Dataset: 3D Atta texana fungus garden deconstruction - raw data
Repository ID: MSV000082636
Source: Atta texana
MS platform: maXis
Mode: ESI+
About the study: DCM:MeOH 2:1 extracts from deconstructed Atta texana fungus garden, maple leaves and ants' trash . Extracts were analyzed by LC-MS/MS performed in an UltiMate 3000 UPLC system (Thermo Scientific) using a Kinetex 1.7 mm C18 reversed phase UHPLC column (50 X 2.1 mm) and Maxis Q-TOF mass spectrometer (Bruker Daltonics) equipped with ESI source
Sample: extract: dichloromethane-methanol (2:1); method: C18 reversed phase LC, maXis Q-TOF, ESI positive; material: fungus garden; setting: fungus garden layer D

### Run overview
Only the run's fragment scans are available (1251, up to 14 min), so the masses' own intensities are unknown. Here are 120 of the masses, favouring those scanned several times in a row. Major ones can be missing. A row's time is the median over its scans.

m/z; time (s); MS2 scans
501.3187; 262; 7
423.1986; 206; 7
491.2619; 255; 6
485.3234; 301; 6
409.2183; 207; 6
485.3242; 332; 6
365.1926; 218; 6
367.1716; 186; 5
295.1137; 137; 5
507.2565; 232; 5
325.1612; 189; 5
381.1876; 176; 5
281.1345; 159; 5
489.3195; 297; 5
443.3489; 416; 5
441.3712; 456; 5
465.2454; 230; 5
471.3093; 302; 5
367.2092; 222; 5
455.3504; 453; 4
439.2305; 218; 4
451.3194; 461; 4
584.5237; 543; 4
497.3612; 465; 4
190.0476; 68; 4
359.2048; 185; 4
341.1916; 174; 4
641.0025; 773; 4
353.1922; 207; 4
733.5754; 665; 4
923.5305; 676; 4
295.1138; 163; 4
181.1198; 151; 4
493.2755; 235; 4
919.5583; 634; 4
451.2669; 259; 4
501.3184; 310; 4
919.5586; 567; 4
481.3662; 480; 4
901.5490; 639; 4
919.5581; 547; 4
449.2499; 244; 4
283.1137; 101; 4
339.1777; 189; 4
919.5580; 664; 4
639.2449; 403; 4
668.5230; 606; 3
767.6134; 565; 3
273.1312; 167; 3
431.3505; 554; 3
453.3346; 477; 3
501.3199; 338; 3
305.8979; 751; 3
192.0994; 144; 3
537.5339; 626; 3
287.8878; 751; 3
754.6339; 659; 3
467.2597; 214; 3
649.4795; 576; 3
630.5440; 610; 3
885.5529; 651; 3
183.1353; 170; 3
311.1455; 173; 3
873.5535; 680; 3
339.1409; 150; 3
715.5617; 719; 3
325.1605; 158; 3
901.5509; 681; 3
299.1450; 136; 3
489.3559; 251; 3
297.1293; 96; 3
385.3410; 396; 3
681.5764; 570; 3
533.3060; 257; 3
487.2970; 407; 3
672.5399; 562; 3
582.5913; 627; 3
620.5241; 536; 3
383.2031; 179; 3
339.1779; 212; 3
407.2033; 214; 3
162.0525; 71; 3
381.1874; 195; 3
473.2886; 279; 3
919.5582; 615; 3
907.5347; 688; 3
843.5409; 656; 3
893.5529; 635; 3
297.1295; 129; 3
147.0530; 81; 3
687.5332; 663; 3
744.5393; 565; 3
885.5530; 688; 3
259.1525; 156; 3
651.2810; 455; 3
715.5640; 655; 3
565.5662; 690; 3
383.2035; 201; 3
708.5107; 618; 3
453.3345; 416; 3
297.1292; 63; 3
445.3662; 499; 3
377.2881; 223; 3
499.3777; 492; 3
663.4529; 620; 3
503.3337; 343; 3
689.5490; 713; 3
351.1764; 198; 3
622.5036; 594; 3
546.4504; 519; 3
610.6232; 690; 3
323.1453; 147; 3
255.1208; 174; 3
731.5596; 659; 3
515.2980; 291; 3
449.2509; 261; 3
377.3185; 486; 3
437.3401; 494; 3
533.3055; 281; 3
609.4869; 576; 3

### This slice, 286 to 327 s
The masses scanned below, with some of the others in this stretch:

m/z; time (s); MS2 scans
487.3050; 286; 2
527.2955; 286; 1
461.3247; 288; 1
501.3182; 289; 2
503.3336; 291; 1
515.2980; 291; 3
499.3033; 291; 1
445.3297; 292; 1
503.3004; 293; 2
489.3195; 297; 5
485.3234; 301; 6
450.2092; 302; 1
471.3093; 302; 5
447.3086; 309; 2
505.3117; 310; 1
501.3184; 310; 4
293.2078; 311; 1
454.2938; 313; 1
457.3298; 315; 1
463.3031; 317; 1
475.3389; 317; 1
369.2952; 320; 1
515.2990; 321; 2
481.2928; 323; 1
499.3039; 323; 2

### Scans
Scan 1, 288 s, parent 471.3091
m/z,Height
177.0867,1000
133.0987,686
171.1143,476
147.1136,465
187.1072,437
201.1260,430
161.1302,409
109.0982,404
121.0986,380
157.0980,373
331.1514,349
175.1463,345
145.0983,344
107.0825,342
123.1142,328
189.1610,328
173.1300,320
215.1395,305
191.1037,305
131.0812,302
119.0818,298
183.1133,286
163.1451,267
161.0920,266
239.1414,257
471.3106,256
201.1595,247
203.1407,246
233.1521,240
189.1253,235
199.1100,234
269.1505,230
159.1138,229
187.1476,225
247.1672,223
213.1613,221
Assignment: Ion formula probably C29H43O5+. This scan alone may not settle the call. Much of the strong signal is not assigned to this ion.

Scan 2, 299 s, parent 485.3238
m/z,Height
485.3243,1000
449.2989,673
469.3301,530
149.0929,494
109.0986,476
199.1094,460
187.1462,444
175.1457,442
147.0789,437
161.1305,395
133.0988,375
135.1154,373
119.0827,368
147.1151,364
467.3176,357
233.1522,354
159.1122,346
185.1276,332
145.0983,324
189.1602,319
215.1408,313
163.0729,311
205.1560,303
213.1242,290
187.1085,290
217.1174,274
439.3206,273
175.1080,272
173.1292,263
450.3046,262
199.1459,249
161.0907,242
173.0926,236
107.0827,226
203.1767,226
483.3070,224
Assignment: Ion formula probably C30H45O5+. This scan alone may not settle the call. Much of the strong signal is not assigned to this ion.

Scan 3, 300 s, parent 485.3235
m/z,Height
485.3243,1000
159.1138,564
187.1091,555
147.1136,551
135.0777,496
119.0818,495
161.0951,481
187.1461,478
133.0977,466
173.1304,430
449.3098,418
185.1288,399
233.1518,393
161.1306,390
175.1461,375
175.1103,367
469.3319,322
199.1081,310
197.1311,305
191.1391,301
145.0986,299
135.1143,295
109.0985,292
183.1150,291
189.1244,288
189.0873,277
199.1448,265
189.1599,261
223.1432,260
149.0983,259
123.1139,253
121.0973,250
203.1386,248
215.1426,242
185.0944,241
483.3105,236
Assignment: The ion is C30H45O5+. This scan alone may not settle the call. Much of the strong signal is not assigned to this ion.

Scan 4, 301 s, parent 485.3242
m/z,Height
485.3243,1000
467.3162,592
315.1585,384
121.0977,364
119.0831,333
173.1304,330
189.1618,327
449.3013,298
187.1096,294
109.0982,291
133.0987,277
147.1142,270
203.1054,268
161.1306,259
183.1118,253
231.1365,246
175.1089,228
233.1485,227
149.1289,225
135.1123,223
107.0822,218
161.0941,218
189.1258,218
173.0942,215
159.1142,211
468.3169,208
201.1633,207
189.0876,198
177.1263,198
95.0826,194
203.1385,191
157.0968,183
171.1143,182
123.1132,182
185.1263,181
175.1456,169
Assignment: The ion is C30H45O5+. This scan alone may not settle the call. Much of the strong signal is not assigned to this ion.

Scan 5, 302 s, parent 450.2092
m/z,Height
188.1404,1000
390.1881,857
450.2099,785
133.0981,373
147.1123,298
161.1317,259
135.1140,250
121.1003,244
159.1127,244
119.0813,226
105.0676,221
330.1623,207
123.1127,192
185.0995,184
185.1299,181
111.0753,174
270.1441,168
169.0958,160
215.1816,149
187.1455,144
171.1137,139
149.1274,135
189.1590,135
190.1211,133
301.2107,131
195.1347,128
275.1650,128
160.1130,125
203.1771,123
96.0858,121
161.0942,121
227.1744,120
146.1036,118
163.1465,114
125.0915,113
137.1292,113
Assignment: Losses from the precursor: C2H4O2 to 390.1881. Small ions: 161.1317 C12H17+, 159.1127 C7H15N2O2+, 147.1123 C6H15N2O2+, 119.0813 C4H11N2O2+. Formula: undetermined. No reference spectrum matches.

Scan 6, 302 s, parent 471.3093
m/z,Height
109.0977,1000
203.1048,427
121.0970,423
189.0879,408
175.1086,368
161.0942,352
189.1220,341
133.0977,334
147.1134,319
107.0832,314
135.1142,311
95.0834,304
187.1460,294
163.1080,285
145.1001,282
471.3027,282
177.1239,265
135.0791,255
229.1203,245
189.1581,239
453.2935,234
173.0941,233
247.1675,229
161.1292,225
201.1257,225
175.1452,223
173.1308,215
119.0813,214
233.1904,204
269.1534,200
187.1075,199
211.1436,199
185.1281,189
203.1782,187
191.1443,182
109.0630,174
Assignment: The ion is C29H43O5+. This scan alone may not settle the call. Much of the strong signal is not assigned to this ion.

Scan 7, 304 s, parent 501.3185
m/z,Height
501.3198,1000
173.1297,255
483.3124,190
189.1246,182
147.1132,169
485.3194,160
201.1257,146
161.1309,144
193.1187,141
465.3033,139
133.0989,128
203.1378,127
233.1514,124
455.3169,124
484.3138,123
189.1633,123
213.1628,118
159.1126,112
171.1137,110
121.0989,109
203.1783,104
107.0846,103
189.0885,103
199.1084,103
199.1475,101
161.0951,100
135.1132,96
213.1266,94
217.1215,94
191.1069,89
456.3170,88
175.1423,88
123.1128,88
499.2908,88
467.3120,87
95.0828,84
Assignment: Ion formula probably C30H45O6+. This scan alone may not settle the call.

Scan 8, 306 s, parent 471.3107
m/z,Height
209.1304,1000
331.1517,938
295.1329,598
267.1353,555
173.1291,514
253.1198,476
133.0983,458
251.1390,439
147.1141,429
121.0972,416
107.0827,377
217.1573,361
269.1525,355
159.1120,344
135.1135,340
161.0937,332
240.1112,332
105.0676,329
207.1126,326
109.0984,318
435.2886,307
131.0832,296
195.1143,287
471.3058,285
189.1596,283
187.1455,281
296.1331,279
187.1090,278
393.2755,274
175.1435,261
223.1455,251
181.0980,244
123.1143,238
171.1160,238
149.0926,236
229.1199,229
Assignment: The ion is C29H43O5+. This scan alone may not settle the call. Much of the strong signal is not assigned to this ion.

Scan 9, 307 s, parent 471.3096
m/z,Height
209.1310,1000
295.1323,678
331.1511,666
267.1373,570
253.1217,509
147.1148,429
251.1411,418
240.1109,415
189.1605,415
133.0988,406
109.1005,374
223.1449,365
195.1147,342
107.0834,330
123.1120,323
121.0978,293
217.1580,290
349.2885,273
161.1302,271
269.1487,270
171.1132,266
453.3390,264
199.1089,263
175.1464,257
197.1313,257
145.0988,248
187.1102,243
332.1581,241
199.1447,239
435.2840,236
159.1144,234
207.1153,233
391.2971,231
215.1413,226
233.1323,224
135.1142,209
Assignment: The ion is C29H43O5+. This scan alone may not settle the call.

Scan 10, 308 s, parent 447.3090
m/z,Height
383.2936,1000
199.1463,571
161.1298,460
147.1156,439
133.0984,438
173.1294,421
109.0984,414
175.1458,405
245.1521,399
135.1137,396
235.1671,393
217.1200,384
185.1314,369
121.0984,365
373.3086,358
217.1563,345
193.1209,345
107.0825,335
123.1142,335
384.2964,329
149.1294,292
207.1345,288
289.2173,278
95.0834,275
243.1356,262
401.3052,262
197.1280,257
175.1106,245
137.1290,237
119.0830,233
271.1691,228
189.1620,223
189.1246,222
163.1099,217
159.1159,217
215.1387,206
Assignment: The ion is C27H43O5+. This scan alone may not settle the call. Much of the strong signal is not assigned to this ion.

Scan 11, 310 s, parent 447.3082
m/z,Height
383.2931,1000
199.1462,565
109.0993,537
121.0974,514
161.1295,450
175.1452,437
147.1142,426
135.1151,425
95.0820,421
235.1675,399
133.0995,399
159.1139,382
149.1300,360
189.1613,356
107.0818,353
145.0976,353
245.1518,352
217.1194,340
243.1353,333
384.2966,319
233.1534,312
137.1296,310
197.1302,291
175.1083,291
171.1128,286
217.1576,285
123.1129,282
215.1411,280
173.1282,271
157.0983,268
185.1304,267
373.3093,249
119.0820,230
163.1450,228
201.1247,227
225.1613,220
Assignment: The ion is C27H43O5+. This scan alone may not settle the call. Much of the strong signal is not assigned to this ion.

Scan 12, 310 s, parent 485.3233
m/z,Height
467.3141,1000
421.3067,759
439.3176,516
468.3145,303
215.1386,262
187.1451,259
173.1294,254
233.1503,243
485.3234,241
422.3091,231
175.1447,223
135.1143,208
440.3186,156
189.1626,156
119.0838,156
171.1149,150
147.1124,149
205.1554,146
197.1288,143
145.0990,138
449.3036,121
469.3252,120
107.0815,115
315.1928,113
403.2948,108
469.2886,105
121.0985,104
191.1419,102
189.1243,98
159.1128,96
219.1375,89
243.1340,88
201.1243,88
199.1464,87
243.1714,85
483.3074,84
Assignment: The ion is C30H45O5+. This scan alone may not settle the call. Much of the strong signal is not assigned to this ion.

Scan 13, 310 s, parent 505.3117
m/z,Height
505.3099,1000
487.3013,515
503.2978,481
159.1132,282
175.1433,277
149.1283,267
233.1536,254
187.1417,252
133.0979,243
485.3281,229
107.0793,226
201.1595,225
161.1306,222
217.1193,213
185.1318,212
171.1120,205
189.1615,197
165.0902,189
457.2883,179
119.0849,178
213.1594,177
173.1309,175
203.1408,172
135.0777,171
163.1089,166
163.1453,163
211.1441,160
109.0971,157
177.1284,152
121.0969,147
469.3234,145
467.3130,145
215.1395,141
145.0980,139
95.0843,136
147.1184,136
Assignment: Losses from the precursor: H2O to 487.3013. Small ions: 149.1283 C6H17N2O2+, 119.0849 C9H11+. Formula: undetermined. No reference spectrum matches.

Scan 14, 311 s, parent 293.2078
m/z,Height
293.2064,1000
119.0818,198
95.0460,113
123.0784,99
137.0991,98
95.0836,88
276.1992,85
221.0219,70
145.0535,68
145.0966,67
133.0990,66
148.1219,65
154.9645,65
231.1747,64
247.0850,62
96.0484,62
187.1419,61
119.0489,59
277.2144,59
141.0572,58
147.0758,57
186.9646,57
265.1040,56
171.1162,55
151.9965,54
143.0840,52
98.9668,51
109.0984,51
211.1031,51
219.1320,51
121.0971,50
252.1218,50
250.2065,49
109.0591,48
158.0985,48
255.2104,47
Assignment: Small ions: 147.0758 C5H11N2O3+. Formula: undetermined. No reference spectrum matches.

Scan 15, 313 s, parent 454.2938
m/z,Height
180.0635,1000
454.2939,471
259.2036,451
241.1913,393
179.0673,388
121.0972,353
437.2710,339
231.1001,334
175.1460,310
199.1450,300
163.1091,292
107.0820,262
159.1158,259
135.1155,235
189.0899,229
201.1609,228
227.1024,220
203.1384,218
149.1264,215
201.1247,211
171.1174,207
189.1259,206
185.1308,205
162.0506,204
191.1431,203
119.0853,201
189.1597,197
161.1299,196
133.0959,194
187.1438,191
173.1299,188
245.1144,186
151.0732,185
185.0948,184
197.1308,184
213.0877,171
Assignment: Ion formula probably C28H40NO4+. This scan alone may not settle the call. Much of the strong signal is not assigned to this ion.

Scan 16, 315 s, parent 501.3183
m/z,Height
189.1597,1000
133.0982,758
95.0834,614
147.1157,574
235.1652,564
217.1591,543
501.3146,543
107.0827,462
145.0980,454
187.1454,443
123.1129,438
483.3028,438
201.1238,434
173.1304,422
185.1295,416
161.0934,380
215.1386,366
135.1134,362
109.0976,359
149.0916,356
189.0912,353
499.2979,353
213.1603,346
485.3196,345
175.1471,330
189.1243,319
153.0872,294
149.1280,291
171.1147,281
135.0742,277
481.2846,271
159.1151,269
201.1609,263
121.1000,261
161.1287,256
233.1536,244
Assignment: Small ions: 149.1280 C6H17N2O2+, 149.0916 C5H13N2O3+. Formula: undetermined. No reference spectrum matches.

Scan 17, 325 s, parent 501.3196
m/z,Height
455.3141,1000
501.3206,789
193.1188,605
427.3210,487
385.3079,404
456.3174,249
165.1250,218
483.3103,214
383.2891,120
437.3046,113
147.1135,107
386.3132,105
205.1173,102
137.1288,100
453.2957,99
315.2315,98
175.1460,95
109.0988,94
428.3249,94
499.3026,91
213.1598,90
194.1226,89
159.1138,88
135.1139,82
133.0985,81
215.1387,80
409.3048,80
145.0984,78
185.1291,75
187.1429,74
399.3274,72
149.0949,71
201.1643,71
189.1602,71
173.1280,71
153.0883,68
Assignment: The ion is C30H45O6+. This scan alone may not settle the call. Confidence 0.96.
Annotated peaks: 201.1643 = C15H21+; 315.2315 = C21H31O2+; 385.3079 = C26H41O2+; 399.3274 = C27H43O2+; 427.3210 = C28H43O3+; 437.3046 = C29H41O3+; 455.3141 = C29H43O4+; 483.3103 = C30H43O5+; 501.3206 = C30H45O6+ precursor

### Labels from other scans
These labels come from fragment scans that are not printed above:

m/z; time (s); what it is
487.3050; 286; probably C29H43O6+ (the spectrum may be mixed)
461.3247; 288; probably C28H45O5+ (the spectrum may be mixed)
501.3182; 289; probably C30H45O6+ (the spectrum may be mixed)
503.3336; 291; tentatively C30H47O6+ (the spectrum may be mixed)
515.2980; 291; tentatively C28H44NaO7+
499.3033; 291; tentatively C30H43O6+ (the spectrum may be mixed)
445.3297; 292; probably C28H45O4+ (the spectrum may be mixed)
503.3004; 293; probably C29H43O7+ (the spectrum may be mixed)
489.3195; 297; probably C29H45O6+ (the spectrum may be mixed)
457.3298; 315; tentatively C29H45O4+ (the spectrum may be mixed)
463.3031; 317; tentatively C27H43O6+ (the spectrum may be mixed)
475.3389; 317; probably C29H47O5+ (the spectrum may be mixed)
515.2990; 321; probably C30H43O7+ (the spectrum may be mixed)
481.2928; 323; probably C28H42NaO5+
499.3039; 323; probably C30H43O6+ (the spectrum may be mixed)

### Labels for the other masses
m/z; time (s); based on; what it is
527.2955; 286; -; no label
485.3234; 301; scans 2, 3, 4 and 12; tentatively C30H45O5+ (the spectrum may be mixed)
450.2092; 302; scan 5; no label
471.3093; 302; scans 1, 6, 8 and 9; tentatively C29H43O5+ (the spectrum may be mixed)
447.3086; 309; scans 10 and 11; probably C27H43O5+ (the spectrum may be mixed)
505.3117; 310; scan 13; no label
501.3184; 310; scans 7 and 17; tentatively C30H45O6+
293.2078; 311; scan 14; no label
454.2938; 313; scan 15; tentatively C28H40NO4+ (the spectrum may be mixed)
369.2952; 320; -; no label